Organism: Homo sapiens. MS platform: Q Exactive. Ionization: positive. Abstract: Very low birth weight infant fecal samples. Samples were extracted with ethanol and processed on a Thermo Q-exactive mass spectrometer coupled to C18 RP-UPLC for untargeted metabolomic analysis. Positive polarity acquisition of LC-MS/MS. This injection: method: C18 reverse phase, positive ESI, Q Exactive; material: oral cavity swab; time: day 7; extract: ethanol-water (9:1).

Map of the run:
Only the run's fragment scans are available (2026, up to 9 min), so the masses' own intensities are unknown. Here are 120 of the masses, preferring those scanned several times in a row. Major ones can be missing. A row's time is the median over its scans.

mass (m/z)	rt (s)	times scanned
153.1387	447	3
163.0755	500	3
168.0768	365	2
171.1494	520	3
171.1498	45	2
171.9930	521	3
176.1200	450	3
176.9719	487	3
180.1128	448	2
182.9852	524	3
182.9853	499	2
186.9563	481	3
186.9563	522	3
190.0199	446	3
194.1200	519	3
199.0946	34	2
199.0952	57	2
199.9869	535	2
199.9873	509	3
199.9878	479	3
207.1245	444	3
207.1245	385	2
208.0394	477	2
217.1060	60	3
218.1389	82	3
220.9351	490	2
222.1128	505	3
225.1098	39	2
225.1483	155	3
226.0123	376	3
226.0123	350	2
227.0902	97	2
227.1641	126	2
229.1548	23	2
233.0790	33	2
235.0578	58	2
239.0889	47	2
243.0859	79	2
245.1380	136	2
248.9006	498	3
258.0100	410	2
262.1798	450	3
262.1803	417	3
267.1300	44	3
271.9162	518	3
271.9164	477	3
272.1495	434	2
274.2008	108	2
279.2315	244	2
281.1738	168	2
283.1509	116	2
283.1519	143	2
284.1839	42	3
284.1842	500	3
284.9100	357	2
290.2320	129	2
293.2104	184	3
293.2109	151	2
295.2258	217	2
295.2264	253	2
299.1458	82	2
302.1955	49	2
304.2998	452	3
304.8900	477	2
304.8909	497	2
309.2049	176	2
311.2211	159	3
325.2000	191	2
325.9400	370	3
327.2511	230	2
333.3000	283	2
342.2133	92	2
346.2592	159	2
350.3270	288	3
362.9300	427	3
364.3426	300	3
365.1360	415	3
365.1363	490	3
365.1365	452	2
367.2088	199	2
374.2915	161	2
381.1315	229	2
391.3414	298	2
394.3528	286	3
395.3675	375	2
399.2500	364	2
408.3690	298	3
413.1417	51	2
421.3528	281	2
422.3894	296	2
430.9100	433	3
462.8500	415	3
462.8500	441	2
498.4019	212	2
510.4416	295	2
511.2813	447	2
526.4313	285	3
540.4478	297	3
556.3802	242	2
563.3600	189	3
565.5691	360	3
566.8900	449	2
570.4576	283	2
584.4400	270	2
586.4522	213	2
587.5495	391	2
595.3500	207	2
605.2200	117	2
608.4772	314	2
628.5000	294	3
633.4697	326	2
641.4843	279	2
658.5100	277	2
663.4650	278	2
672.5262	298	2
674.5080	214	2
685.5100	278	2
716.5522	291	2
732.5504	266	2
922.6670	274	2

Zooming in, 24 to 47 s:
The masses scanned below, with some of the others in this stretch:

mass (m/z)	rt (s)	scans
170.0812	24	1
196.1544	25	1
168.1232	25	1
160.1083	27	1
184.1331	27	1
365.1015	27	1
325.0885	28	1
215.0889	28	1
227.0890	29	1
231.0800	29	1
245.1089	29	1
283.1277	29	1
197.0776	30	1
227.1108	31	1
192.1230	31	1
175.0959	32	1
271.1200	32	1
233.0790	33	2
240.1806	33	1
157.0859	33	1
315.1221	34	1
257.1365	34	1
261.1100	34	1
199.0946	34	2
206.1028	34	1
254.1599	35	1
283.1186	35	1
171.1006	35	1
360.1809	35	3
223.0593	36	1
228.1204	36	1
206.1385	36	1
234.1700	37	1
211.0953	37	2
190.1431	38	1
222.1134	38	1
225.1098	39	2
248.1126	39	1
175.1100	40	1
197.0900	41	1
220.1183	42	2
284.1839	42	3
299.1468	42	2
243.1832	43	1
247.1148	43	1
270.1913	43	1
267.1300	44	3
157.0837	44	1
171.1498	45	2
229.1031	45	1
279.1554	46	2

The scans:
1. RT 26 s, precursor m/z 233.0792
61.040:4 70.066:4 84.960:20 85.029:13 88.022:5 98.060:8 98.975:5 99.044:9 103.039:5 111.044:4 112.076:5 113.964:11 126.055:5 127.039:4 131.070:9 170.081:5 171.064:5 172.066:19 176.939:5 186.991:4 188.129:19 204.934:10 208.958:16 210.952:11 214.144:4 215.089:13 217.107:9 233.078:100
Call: Low-mass fragments fit 103.039 C4H7O3+, 85.029 C4H5O2+, 70.066 C4H8N+. Commonly read as 70.066 (proline immonium), though other structures fit. No confident formula. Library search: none.

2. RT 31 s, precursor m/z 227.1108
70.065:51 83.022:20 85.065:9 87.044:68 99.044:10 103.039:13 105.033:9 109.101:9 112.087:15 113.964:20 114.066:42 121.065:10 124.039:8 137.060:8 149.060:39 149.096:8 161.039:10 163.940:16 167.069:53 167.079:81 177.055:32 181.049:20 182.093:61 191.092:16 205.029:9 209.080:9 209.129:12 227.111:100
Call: Low-mass fragments fit 109.101 C8H13+, 87.044 C4H7O2+, 70.065 C4H8N+. Commonly read as 70.065 (proline immonium), though other structures fit. No confident formula. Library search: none.

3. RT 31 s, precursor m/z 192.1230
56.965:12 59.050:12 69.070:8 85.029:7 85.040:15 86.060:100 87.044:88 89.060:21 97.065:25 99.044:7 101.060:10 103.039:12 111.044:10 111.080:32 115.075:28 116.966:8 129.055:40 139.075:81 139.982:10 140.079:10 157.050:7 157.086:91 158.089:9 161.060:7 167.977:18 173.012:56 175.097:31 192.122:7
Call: The ion is C8H18NO4+.
Peaks: 59.050 = C3H7O+ | 69.070 = C5H9+ | 85.029 = C4H5O2+ | 87.044 = C4H7O2+ | 89.060 = C4H9O2+ | 97.065 = C6H9O+ | 99.044 = C5H7O2+ | 101.060 = C5H9O2+ (C3H9NO2 lost) | 103.039 = C4H7O3+ (C4H11NO lost) | 111.044 = C6H7O2+ | 111.080 = C7H11O+ | 115.075 = C6H11O2+ (C2H7NO2 lost) | 129.055 = C6H9O3+ | 139.075 = C8H11O2+ (2 H2O + NH3 lost) | 157.086 = C8H13O3+ (H2O + NH3 lost) | 175.097 = C8H15O4+ (NH3 lost) | 192.122 = C8H18NO4+ (precursor)

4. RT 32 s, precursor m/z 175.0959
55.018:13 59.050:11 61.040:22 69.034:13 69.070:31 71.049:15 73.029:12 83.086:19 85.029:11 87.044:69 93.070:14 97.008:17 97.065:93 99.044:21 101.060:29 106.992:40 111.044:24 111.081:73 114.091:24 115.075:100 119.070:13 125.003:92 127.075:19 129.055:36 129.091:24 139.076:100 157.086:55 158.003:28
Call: Best ion formula, uncertain: C8H15O4+.
Peaks: 55.018 = C3H3O+ | 59.050 = C3H7O+ | 69.034 = C4H5O+ | 69.070 = C5H9+ | 71.049 = C4H7O+ | 73.029 = C3H5O2+ | 83.086 = C6H11+ (C2H4O4 lost) | 85.029 = C4H5O2+ (C4H10O2 lost) | 87.044 = C4H7O2+ (C4H8O2 lost) | 93.070 = C7H9+ | 97.065 = C6H9O+ (C2H6O3 lost) | 99.044 = C5H7O2+ (C3H8O2 lost) | 101.060 = C5H9O2+ (C3H6O2 lost) | 111.044 = C6H7O2+ | 111.081 = C7H11O+ (CH2O2 + H2O lost) | 115.075 = C6H11O2+ (C2H4O2 lost) | 119.070 = C5H11O3+ (C3H4O lost) | 127.075 = C7H11O2+ (CH4O2 lost) | 129.055 = C6H9O3+ (C2H6O lost) | 129.091 = C7H13O2+ (CH2O2 lost) | 139.076 = C8H11O2+ (2 H2O lost) | 157.086 = C8H13O3+ (H2O lost)

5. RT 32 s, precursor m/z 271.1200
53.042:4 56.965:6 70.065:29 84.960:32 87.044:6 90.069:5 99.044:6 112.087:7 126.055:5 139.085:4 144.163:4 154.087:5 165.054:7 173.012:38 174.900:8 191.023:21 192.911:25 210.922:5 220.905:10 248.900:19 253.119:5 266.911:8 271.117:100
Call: Low-mass fragments fit 154.087 C8H12NO2+, 87.044 C4H7O2+, 70.065 C4H8N+. Commonly read as 70.065 (proline immonium), though other structures fit. No confident formula. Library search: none.

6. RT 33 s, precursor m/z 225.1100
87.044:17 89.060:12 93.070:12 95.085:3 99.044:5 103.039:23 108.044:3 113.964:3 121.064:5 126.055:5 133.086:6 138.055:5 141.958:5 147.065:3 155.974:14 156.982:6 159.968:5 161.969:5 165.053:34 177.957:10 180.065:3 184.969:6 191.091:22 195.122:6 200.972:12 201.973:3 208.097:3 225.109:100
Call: Likely formula C10H18O4 ([M+Na]+, ion C10H18NaO4+).
Peaks: 87.044 = C4H7O2+ | 89.060 = C4H9O2+ | 93.070 = C7H9+ | 95.085 = C7H11+ | 99.044 = C5H7O2+ | 103.039 = C4H7O3+ | 121.064 = C8H9O+ | 133.086 = C6H13O3+ (C4H5NaO lost) | 147.065 = C6H11O4+ (C4H7Na lost) | 165.053 = C7H10NaO3+ (C3H8O lost) | 225.109 = C10H18NaO4+ (precursor)

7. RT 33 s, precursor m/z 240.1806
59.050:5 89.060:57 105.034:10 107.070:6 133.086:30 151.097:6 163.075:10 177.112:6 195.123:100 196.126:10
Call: [M+NH4]+ of C10H22O5, probably 3,6,9,12-Tetraoxatetradecan-1-ol, CCOCCOCCOCCOCCO. Likely class: Organooxygen compounds.
Peaks: 59.050 = C3H7O+ | 89.060 = C4H9O2+ | 107.070 = C4H11O3+ | 151.097 = C6H15O4+ (C4H11NO lost) | 177.112 = C8H17O4+ | 195.123 = C8H19O5+ (C2H7N lost)
Structure candidates for C10H22O5 [M+NH4]+, most likely first: 3,6,9,12-Tetraoxatetradecan-1-ol, CCOCCOCCOCCOCCO, p=0.73 | none of these, p=0.27

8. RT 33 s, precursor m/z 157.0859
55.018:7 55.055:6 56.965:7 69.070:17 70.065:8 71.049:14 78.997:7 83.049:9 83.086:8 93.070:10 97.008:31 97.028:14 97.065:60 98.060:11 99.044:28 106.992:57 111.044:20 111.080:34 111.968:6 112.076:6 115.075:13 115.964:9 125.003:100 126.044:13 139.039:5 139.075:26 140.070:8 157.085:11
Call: Likely formula C8H12O3 ([M+H]+, ion C8H13O3+). A better scan would help confirm this.
Peaks: 55.018 = C3H3O+ | 55.055 = C4H7+ | 69.070 = C5H9+ (C3H4O3 lost) | 71.049 = C4H7O+ (C4H6O2 lost) | 83.049 = C5H7O+ (C3H6O2 lost) | 83.086 = C6H11+ (C2H2O3 lost) | 93.070 = C7H9+ (CH2O2 + H2O lost) | 97.028 = C5H5O2+ (C3H8O lost) | 97.065 = C6H9O+ (C2H4O2 lost) | 99.044 = C5H7O2+ (C3H6O lost) | 111.044 = C6H7O2+ (C2H6O lost) | 111.080 = C7H11O+ (CH2O2 lost) | 115.075 = C6H11O2+ (C2H2O lost) | 139.075 = C8H11O2+ (H2O lost) | 157.085 = C8H13O3+ (precursor)
Structure candidates for C8H12O3 [M+H]+, most likely first: 6-(2-oxopropyl)oxan-2-one, CC(=O)CC1CCCC(=O)O1, p=0.07 | 5-butanoyloxolan-2-one, CCCC(=O)C1CCC(=O)O1, p=0.04 | 3-(3-oxobutyl)oxolan-2-one, CC(=O)CCC1CCOC1=O, p=0.03 | none of these, p=0.86

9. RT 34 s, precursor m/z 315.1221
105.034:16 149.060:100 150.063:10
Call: [M+H]+ of C18H18O5, probably Diethylene glycol dibenzoate, O=C(OCCOCCOC(=O)c1ccccc1)c1ccccc1.
Peaks: 105.034 = C7H5O+ benzoyl | 149.060 = C9H9O2+
Structure candidates for C18H18O5 [M+H]+, most likely first: Diethylene glycol dibenzoate, O=C(OCCOCCOC(=O)c1ccccc1)c1ccccc1, p=0.84 | none of these, p=0.16

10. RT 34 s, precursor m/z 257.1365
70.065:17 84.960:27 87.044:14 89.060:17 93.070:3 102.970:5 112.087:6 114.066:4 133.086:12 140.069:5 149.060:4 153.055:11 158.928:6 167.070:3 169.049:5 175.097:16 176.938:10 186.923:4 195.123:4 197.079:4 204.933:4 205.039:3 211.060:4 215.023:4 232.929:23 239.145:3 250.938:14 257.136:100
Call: Low-mass fragments fit 93.070 C7H9+, 89.060 C4H9O2+, 87.044 C4H7O2+, 70.065 C4H8N+. Commonly read as 89.060 (polyethylene glycol unit), 70.065 (proline immonium), though other structures fit. No confident formula. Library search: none.

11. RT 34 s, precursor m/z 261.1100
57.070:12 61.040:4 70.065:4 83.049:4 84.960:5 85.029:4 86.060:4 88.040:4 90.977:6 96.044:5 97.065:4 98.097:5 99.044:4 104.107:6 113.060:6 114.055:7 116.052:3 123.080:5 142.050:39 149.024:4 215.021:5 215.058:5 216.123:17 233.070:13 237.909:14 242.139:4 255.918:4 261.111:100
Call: Low-mass fragments fit 114.055 C5H8NO2+, 104.107 C5H14NO+, 98.097 C6H12N+, 88.040 C3H6NO2+, 86.060 C4H8NO+, 85.029 C4H5O2+, 70.065 C4H8N+, 57.070 C4H9+. Commonly read as 104.107 (choline), though other structures fit. No confident formula. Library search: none.

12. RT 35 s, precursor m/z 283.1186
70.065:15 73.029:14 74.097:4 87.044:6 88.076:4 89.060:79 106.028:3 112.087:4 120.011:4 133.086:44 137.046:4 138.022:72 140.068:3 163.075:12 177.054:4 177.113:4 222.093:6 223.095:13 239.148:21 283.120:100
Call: Low-mass fragments fit 89.060 C4H9O2+, 87.044 C4H7O2+, 74.097 C4H12N+, 73.029 C3H5O2+, 70.065 C4H8N+. Commonly read as 89.060 (polyethylene glycol unit), 70.065 (proline immonium), though other structures fit. No confident formula. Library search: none.

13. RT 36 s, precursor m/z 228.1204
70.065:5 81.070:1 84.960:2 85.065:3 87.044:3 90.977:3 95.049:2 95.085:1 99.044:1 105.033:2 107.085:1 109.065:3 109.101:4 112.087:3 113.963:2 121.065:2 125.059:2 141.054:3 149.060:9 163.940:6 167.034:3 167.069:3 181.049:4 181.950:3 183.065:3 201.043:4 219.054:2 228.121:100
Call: Best ion formula, uncertain: C9H19NNaO4+. A better scan would help confirm this.

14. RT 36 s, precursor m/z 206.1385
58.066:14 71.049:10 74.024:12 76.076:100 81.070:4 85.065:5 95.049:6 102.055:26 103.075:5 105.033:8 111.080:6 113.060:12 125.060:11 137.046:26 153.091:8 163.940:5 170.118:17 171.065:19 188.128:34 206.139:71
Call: The ion is C9H20NO4+.
Peaks: 58.066 = C3H8N+ | 71.049 = C4H7O+ | 74.024 = C2H4NO2+ | 76.076 = C3H10NO+ | 81.070 = C6H9+ | 85.065 = C5H9O+ | 95.049 = C6H7O+ | 102.055 = C4H8NO2+ | 103.075 = C5H11O2+ | 105.033 = C7H5O+ | 111.080 = C7H11O+ | 113.060 = C6H9O2+ | 125.060 = C7H9O2+ | 153.091 = C9H13O2+ (2 H2O + NH3 lost) | 170.118 = C9H16NO2+ (2 H2O lost) | 188.128 = C9H18NO3+ (H2O lost) | 206.139 = C9H20NO4+ (precursor)

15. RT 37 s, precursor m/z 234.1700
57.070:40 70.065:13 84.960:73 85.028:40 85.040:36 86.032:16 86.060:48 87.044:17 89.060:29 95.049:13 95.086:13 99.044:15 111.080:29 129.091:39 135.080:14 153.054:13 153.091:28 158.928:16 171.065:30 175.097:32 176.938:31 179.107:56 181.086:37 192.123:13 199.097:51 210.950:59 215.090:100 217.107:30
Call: Best ion formula, uncertain: C11H24NO4+. A better scan would help confirm this.

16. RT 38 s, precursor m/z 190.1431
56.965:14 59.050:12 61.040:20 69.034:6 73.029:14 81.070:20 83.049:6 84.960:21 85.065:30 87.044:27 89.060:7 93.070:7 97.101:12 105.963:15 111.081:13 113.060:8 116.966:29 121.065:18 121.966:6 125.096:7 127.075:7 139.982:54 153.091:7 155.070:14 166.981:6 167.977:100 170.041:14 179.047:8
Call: Likely formula C9H16O3 ([M+NH4]+, ion C9H20NO3+). Some main peaks are unassigned, so the spectrum may be mixed.

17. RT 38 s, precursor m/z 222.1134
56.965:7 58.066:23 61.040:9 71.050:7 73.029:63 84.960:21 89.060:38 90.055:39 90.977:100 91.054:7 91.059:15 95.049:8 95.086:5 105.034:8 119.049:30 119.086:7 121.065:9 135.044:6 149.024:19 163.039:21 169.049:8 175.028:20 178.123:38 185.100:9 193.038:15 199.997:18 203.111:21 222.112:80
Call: Best ion formula, uncertain: C12H16NO3+.
Peaks: 58.066 = C3H8N+ | 71.050 = C4H7O+ | 73.029 = C3H5O2+ | 90.055 = C3H8NO2+ | 91.054 = C7H7+ | 95.049 = C6H7O+ | 95.086 = C7H11+ | 105.034 = C7H5O+ | 119.049 = C8H7O+ | 119.086 = C9H11+ | 121.065 = C8H9O+ | 135.044 = C8H7O2+ (C4H9NO lost) | 149.024 = C8H5O3+ (C4H11N lost) | 163.039 = C9H7O3+ (C3H9N lost) | 178.123 = C11H16NO+ (CO2 lost) | 222.112 = C12H16NO3+ (precursor)

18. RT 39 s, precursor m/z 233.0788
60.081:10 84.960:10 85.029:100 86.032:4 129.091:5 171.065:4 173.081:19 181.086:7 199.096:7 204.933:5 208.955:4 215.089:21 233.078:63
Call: Best ion formula, uncertain: C11H14NaO4+. This spectrum alone may not be enough to confirm it.
Peaks: 85.029 = C4H5O2+ | 129.091 = C7H13O2+ | 171.065 = C8H11O4+ (C3H3Na lost) | 173.081 = C8H13O4+ (C3HNa lost) | 181.086 = C10H13O3+ (CHNaO lost) | 233.078 = C11H14NaO4+ (precursor)

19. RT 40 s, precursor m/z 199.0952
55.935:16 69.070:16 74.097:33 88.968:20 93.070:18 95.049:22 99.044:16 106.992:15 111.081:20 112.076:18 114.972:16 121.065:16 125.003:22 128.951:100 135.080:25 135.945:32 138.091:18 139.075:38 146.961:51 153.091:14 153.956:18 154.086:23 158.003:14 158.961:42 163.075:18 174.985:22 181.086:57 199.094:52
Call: Mass differences fit H2O to 181.086, 2 H2O to 163.075, C2H4O2 to 139.075, CH2O2 + H2O to 135.080. Low-mass fragments fit 93.070 C7H9+, 69.070 C5H9+. No confident formula. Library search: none.

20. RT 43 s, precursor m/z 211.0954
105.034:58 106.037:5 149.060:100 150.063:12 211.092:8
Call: Tentatively 2-(2-Hydroxyethoxy)ethyl benzoate, O=C(OCCOCCO)c1ccccc1 or a related isomer (C11H14O4, [M+H]+). Likely class: Benzene and substituted derivatives.
Peaks: 105.034 = C7H5O+ | 149.060 = C9H9O2+ (C2H6O2 lost)
Structure candidates for C11H14O4 [M+H]+, most likely first: 2-(2-Hydroxyethoxy)ethyl benzoate, O=C(OCCOCCO)c1ccccc1, p=0.44 | none of these, p=0.56

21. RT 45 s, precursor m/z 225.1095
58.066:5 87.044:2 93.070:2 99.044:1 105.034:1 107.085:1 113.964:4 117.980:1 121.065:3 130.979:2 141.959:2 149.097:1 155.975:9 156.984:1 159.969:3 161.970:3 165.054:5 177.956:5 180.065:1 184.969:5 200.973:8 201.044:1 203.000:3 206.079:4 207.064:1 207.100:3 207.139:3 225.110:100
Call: Likely formula C10H18O4 ([M+Na]+, ion C10H18NaO4+).

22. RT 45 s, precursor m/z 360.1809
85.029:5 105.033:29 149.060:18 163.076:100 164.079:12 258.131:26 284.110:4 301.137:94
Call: Tentatively Di(propylene glycol) dibenzoate, CC(COCC(C)OC(=O)c1ccccc1)OC(=O)c1ccccc1 or a related isomer (C20H22O5, [M+NH4]+). Likely class: Benzene and substituted derivatives.
Peaks: 85.029 = C4H5O2+ | 105.033 = C7H5O+ | 149.060 = C9H9O2+ | 163.076 = C10H11O2+
Structure candidates for C20H22O5 [M+NH4]+, most likely first: Di(propylene glycol) dibenzoate, CC(COCC(C)OC(=O)c1ccccc1)OC(=O)c1ccccc1, p=0.37 | 2-(2-benzoyloxypropoxy)propyl benzoate, CC(COC(=O)c1ccccc1)OCC(C)OC(=O)c1ccccc1, p=0.18 | 3-(3-benzoyloxypropoxy)propyl benzoate, O=C(OCCCOCCCOC(=O)c1ccccc1)c1ccccc1, p=0.17 | 2-(1-benzoyloxypropan-2-yloxy)propyl benzoate, CC(COC(=O)c1ccccc1)OC(C)COC(=O)c1ccccc1, p=0.08 | none of these, p=0.20

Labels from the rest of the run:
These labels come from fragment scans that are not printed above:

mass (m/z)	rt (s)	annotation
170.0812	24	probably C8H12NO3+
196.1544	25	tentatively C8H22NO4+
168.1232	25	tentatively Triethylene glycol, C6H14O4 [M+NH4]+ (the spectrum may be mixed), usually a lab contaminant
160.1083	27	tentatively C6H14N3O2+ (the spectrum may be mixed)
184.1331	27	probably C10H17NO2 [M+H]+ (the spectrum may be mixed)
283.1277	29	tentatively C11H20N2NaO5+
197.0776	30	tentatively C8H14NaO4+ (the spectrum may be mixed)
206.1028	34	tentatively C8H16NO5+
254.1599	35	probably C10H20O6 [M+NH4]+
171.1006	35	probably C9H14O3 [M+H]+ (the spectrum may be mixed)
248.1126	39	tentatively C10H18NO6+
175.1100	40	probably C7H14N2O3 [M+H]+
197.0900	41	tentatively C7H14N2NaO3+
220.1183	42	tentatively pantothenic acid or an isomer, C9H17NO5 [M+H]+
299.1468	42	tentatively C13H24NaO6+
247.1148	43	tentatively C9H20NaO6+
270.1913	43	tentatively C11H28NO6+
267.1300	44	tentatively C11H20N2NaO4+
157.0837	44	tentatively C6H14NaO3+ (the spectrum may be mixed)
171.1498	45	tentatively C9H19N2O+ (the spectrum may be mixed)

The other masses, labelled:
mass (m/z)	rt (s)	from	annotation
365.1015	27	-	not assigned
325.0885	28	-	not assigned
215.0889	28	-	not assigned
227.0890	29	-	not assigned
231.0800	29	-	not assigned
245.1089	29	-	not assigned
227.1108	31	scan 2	not assigned
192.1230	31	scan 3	C8H18NO4+
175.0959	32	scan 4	tentatively C8H15O4+
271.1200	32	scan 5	not assigned
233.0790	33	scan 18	tentatively C11H14NaO4+
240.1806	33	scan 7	likely 3,6,9,12-Tetraoxatetradecan-1-ol, C10H22O5 [M+NH4]+, usually a lab contaminant
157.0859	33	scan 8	probably C8H12O3 [M+H]+
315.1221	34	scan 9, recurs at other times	likely Diethylene glycol dibenzoate, C18H18O5 [M+H]+, usually a lab contaminant (perhaps background, or a peak's tail)
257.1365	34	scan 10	not assigned
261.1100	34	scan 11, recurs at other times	not assigned (perhaps background, or a peak's tail)
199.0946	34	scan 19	not assigned
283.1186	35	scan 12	not assigned
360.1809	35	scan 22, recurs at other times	tentatively Di(propylene glycol) dibenzoate or an isomer, C20H22O5 [M+NH4]+, usually a lab contaminant (perhaps background, or a peak's tail)
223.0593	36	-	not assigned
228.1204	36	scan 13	tentatively C9H19NNaO4+
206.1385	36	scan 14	C9H20NO4+
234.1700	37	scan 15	tentatively C11H24NO4+
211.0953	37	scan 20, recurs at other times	tentatively 2-(2-Hydroxyethoxy)ethyl benzoate or an isomer, C11H14O4 [M+H]+, usually a lab contaminant (perhaps background, or a peak's tail)
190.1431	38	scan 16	probably C9H16O3 [M+NH4]+ (the spectrum may be mixed)
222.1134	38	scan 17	tentatively C12H16NO3+
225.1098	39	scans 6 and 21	probably C10H18O4 [M+Na]+
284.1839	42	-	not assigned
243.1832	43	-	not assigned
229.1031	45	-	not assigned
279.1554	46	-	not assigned